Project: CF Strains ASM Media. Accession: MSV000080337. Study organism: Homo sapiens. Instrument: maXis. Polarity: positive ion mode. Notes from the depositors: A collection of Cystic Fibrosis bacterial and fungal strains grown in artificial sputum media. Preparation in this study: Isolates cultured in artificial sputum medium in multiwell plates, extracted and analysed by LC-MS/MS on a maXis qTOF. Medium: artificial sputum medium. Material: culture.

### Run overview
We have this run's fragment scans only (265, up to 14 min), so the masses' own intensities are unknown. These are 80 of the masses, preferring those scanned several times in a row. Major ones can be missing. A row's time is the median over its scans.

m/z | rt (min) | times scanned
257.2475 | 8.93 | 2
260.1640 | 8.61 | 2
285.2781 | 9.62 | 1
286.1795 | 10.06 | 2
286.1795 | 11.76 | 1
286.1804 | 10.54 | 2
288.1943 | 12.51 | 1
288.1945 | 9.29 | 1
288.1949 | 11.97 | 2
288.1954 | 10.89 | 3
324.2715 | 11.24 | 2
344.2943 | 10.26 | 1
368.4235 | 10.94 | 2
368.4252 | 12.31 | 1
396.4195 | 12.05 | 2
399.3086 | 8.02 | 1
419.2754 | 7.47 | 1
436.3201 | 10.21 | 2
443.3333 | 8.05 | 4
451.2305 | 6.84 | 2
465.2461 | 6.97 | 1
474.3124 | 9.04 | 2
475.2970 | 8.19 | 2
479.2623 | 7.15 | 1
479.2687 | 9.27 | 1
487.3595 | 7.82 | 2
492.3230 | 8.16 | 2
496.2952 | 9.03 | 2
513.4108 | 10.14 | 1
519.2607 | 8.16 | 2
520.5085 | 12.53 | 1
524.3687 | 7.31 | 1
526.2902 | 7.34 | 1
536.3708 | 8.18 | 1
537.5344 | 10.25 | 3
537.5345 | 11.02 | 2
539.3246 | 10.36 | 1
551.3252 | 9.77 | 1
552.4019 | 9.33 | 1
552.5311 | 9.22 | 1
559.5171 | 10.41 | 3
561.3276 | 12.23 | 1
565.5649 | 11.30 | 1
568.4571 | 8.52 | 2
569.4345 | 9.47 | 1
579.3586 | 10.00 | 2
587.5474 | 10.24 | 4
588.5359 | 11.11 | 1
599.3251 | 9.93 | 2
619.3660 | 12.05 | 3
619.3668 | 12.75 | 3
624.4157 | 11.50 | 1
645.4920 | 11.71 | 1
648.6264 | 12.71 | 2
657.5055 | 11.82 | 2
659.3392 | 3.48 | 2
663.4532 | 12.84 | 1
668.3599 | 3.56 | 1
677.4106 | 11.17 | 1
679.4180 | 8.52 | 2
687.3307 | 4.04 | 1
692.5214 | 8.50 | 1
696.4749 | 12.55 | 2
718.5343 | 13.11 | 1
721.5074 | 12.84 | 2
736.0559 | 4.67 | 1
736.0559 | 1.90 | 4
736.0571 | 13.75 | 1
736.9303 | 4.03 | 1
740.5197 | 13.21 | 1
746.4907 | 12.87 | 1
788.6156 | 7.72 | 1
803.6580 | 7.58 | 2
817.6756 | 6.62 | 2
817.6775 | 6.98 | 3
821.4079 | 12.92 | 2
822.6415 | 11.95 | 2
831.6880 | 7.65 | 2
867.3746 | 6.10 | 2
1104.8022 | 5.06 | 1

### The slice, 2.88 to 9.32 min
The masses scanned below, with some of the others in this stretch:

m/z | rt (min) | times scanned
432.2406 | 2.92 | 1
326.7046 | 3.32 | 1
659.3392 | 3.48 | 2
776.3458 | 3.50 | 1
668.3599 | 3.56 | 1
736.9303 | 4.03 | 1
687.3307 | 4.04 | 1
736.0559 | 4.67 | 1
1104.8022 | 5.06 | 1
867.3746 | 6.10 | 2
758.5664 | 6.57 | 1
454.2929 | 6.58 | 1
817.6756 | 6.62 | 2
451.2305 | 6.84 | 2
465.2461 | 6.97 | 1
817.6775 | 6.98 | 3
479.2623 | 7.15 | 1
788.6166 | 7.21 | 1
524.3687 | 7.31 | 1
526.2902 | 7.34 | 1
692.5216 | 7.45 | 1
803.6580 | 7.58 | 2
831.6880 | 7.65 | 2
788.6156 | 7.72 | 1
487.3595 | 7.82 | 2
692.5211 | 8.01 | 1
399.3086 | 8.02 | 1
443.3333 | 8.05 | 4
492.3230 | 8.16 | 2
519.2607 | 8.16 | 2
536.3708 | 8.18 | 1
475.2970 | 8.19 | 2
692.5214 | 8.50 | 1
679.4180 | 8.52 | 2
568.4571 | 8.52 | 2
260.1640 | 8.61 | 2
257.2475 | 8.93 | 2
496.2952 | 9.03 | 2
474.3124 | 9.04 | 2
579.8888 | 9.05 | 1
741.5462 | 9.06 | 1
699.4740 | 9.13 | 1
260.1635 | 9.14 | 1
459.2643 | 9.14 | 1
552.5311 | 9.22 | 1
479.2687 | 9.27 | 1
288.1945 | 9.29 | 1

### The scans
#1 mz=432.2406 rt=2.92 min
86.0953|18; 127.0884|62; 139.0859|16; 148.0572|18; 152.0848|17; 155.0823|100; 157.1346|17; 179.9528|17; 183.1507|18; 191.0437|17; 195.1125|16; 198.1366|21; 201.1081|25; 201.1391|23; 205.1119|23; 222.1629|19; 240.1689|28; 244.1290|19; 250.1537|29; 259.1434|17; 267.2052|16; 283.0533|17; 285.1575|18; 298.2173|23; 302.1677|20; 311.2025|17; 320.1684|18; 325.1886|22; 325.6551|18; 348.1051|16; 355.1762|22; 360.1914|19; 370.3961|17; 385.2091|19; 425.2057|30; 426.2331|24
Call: Small ions: 157.1346 C8H17N2O+, 86.0953 C5H12N+. No confident formula. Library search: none.

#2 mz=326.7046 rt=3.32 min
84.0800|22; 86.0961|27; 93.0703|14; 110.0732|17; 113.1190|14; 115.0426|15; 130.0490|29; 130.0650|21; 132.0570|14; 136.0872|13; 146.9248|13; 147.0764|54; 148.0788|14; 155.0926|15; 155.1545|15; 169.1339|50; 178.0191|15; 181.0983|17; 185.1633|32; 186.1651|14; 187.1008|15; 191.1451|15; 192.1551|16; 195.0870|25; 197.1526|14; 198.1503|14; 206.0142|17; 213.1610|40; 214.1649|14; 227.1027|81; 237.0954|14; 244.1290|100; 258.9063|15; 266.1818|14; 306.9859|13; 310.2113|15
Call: Small ions: 93.0703 C7H9+, 86.0961 C5H12N+, 84.0800 C5H10N+. No confident formula. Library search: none.

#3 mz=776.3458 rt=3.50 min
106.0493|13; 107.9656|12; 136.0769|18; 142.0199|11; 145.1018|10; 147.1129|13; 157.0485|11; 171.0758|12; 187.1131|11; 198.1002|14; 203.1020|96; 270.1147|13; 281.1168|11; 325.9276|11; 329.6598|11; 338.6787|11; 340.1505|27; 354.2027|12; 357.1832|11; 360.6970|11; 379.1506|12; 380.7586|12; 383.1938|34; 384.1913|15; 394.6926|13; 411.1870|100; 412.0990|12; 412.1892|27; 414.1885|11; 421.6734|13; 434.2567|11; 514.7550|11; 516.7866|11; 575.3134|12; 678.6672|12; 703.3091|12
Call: Ion formula probably C35H50N7O13+. The call may need more than this one scan.
Peaks: 106.0493 = C3H8NO3+; 136.0769 = C8H10NO+; 145.1018 = C11H13+; 147.1129 = C6H15N2O2+; 171.0758 = C7H11N2O3+; 187.1131 = C13H15O+; 203.1020 = C8H15N2O4+

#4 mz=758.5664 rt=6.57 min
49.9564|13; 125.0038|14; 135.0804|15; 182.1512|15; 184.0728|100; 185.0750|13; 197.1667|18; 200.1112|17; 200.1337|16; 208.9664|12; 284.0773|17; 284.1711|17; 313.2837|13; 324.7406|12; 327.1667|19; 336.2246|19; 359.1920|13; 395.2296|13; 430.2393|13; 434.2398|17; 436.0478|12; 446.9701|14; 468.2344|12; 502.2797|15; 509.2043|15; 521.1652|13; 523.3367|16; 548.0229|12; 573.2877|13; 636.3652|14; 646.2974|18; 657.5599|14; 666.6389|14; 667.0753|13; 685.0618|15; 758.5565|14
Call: phosphatidylcholine; PC 34:2; C42H80NO8P; [M+H]+.
Peaks: 135.0804 = C9H11O+; 184.0728 = C5H15NO4P+; 523.3367 = C26H52O8P+; 657.5599 = C39H78O5P+

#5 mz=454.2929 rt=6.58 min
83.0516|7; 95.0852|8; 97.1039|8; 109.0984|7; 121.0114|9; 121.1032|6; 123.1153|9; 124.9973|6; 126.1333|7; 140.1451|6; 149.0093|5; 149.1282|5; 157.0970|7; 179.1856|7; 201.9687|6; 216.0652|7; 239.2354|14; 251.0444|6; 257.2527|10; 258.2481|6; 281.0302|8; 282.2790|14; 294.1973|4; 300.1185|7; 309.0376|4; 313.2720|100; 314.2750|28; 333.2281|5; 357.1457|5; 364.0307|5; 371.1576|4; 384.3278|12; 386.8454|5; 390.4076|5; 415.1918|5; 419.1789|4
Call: Level 3: LPE 16:0 | C21H44NO7P | [M+H]+.
Peaks: 95.0852 = C7H11+; 239.2354 = C16H31O+; 282.2790 = C18H36NO+; 300.1185 = C10H23NO7P+; 313.2720 = C19H37O3+

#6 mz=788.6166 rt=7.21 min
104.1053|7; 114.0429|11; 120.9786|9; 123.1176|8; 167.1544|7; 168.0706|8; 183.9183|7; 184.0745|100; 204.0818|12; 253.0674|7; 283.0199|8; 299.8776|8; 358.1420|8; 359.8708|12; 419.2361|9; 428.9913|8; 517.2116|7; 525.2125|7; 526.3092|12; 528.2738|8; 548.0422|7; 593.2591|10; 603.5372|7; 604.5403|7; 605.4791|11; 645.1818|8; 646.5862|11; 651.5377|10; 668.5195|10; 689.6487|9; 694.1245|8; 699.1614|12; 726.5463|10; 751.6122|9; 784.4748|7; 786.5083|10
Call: [M+H]+ of PC 36:1, C44H86NO8P (rule-based lipid annotation). Sum composition; the individual chains are not resolved.
Peaks: 123.1176 = C9H15+; 204.0818 = C15H10N+; 603.5372 = C39H71O4+; 646.5862 = C38H81NO4P+; 668.5195 = C35H75NO8P+; 726.5463 = C41H77NO7P+

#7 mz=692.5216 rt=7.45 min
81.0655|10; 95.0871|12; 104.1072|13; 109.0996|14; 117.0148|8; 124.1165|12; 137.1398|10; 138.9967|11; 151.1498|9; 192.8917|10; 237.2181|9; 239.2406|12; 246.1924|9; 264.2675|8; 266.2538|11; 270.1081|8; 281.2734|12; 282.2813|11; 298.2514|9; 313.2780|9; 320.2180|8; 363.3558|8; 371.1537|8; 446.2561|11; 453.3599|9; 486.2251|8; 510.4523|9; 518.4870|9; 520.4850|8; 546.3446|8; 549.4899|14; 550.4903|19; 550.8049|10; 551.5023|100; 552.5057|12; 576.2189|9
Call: [M+H]+ of PE 32:0, C37H74NO8P (rule-based lipid annotation).
Peaks: 264.2675 = C18H34N+; 270.1081 = C9H21NO6P+; 282.2813 = C18H36NO+; 298.2514 = C21H32N+; 453.3599 = C27H49O5+; 510.4523 = C31H60NO4+; 520.4850 = C30H67NO3P+; 549.4899 = C35H65O4+; 551.5023 = C35H67O4+

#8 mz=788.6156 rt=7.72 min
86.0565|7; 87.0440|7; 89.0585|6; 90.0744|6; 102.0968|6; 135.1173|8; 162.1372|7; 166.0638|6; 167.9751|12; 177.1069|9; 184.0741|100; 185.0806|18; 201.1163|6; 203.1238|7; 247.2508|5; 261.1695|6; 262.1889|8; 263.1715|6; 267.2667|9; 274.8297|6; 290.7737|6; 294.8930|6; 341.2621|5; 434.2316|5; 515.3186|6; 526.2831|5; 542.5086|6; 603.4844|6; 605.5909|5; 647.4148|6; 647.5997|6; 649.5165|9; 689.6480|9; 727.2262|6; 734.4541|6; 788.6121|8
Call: Composition C44H87NO8P+; not identified further. Class: Glycerophospholipids.
Peaks: 87.0440 = C4H7O2+; 135.1173 = C10H15+; 184.0741 = C5H15NO4P+; 185.0806 = C9H13O4+; 261.1695 = C13H25O5+; 267.2667 = C18H35O+; 434.2316 = C20H37NO7P+; 647.5997 = C42H79O4+; 649.5165 = C36H74O7P+; 788.6121 = C44H87NO8P+ (precursor)

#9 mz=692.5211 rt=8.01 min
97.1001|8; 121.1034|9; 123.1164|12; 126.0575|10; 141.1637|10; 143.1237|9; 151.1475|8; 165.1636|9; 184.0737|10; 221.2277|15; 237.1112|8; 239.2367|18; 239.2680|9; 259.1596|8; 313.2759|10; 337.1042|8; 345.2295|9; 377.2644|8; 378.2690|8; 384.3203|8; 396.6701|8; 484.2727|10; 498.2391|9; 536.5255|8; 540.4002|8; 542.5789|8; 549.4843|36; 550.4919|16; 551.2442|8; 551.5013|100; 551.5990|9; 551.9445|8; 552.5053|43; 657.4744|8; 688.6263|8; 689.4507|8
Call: Composition C37H75NO8P+; not identified further. Class: Glycerophospholipids.
Peaks: 97.1001 = C7H13+; 123.1164 = C9H15+; 141.1637 = C10H21+; 151.1475 = C11H19+; 165.1636 = C12H21+; 184.0737 = C5H15NO4P+; 221.2277 = C16H29+; 237.1112 = C13H17O4+; 239.2367 = C16H31O+; 540.4002 = C27H59NO7P+; 550.4919 = C31H69NO4P+; 551.5013 = C35H67O4+

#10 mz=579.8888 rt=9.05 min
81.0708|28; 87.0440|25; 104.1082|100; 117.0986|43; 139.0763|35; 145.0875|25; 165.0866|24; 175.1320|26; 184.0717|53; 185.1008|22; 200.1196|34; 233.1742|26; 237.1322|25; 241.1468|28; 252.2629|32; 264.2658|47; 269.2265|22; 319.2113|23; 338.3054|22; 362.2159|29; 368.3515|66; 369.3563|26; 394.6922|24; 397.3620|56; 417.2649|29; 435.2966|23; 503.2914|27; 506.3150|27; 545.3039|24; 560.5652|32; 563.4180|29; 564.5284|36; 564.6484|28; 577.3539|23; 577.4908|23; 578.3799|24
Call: Small ions: 104.1082 C5H14NO+, 87.0440 C4H7O2+, 81.0708 C6H9+. No confident formula. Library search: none.

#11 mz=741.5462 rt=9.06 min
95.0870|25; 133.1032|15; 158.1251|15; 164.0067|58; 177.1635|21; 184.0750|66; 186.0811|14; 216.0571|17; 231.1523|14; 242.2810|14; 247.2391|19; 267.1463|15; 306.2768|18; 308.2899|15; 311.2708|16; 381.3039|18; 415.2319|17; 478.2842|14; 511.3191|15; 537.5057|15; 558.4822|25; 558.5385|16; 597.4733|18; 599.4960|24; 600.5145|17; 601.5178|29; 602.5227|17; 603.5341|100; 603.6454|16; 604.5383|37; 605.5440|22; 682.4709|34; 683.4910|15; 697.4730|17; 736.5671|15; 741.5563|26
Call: Precursor loses C3H9N to 682.4709. No confident formula. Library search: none.

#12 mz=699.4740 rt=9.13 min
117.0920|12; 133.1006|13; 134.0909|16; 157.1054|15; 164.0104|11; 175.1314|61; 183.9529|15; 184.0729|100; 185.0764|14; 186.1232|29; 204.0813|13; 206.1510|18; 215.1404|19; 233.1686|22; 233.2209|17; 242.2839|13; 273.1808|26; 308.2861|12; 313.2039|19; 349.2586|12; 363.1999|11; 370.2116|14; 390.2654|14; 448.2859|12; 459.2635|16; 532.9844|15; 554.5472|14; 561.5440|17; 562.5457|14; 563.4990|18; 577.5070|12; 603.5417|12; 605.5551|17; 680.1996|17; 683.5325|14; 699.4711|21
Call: Ion formula probably C37H68N2O8P+.
Peaks: 117.0920 = C6H13O2+; 133.1006 = C10H13+; 164.0104 = C4H7NO4P+; 175.1314 = C9H19O3+; 184.0729 = C5H15NO4P+; 204.0813 = C15H10N+; 215.1404 = C10H19N2O3+; 233.2209 = C12H29N2O2+; 242.2839 = C16H36N+; 273.1808 = C13H25N2O4+; 390.2654 = C23H36NO4+; 459.2635 = C22H40N2O6P+; 699.4711 = C37H68N2O8P+ (precursor)

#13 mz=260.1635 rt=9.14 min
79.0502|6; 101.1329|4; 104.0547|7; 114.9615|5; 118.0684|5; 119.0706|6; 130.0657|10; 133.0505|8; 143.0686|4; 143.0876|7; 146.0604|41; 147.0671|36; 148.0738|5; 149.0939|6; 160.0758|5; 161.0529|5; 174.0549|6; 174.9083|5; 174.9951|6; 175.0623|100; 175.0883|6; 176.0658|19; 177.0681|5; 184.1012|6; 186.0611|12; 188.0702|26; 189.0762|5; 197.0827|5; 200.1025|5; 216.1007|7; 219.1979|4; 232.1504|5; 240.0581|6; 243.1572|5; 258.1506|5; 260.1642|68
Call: [M+H]+ of C16H21NO2; a weak lead is 2-heptyl-3-hydroxy-4(1H)-Quinolone, CCCCCCCc1nc2ccccc2c(O)c1O or something close to it. Class: Quinolines and derivatives.
Chance of each structure for C16H21NO2 [M+H]+: 2-heptyl-3-hydroxy-4(1H)-Quinolone, CCCCCCCc1nc2ccccc2c(O)c1O (37%); something else (63%)
Peaks: 101.1329 = C7H17+; 130.0657 = C9H8N+; 146.0604 = C9H8NO+; 160.0758 = C10H10NO+; 174.0549 = C10H8NO2+ (loss of C6H14); 188.0702 = C11H10NO2+ (loss of C5H12); 216.1007 = C13H14NO2+ (loss of C3H8); 260.1642 = C16H22NO2+ (precursor)

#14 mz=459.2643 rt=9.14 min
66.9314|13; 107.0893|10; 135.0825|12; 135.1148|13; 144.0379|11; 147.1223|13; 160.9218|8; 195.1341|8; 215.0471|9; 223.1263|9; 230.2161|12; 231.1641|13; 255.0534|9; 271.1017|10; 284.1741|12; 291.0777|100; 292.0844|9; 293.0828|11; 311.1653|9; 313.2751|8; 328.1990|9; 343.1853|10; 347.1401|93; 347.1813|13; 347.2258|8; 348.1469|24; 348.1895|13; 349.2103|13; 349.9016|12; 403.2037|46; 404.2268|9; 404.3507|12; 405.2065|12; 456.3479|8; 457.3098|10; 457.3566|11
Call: Ion formula probably C29H35N2O3+.
Peaks: 291.0777 = C17H11N2O3+; 311.1653 = C20H23O3+; 347.1401 = C21H19N2O3+; 347.1813 = C27H23+; 403.2037 = C25H27N2O3+ (loss of C4H8)

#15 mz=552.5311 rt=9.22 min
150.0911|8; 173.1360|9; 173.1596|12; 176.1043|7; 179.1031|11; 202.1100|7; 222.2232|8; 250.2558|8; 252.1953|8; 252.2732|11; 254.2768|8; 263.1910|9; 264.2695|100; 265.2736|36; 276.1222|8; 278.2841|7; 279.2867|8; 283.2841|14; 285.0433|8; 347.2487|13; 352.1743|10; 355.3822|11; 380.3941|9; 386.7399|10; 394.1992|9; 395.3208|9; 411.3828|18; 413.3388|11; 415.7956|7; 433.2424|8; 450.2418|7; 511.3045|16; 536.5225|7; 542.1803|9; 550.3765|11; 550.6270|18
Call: Likely formula C35H69NO3 ([M+H]+, ion C35H70NO3+). Some main peaks are unassigned, so the spectrum may be mixed.

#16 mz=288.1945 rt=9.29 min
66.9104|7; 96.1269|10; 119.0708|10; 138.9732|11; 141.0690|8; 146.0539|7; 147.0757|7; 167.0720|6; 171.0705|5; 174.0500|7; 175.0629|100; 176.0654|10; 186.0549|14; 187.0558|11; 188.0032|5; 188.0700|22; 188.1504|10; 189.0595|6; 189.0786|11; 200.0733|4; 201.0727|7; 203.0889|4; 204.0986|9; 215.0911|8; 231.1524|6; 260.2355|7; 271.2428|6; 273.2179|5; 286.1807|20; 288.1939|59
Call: Ion formula probably C18H26NO2+. Class: Quinolines and derivatives.
Peaks: 141.0690 = C11H9+; 188.0700 = C11H10NO2+; 288.1939 = C18H26NO2+ (precursor)

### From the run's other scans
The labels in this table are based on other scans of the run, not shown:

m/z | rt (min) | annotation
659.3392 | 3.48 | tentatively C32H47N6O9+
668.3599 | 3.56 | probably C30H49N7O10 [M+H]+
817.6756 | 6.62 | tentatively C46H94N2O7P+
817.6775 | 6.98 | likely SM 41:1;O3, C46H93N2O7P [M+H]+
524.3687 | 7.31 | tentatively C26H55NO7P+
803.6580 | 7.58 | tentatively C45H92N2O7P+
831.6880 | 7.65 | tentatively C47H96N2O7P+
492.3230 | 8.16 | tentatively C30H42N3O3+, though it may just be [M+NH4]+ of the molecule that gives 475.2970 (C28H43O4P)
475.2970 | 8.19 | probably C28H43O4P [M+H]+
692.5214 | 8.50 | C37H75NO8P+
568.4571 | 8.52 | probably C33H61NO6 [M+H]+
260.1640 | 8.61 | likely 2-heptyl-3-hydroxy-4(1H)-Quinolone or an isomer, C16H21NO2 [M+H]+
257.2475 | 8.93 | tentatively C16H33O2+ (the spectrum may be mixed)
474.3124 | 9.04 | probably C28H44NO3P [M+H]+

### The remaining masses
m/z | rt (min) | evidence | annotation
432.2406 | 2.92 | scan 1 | not assigned
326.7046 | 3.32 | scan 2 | not assigned
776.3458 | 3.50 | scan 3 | tentatively C35H50N7O13+
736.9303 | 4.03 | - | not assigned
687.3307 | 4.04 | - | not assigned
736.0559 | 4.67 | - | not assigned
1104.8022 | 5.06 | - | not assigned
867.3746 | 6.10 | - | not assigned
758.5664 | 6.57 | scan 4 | PC 34:2, C42H80NO8P [M+H]+
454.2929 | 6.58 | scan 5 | LPE 16:0, C21H44NO7P [M+H]+
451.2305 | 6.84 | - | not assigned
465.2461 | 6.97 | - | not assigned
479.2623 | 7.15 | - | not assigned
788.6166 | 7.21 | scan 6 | PC 36:1, C44H86NO8P [M+H]+
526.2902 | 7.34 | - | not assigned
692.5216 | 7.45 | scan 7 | PE 32:0, C37H74NO8P [M+H]+
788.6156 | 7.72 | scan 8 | C44H87NO8P+
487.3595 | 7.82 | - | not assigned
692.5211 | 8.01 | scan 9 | C37H75NO8P+
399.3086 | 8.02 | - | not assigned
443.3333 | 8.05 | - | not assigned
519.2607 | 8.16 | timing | probably [M+2Na-H]+ of the molecule that gives 475.2970 (C28H43O4P)
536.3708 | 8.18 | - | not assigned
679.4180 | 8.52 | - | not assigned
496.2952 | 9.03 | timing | probably [M+Na]+ of the molecule that gives 474.3124 (C28H44NO3P)
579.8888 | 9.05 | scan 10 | not assigned
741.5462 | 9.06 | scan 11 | not assigned
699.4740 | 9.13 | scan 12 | tentatively C37H68N2O8P+
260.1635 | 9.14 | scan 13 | tentatively 2-heptyl-3-hydroxy-4(1H)-Quinolone or an isomer, C16H21NO2 [M+H]+
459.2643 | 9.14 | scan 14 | tentatively C29H35N2O3+
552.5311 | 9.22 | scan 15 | probably C35H69NO3 [M+H]+ (the spectrum may be mixed)
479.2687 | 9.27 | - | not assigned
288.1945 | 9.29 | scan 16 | tentatively C18H26NO2+

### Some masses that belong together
- At 8.19 min, 2 masses probably come from one molecule, C28H43O4P: 475.2970 [M+H]+ and 519.2607 [M+2Na-H]+.
- At 9.04 min, 2 masses probably come from one molecule, C28H44NO3P: 474.3124 [M+H]+ and 496.2952 [M+Na]+.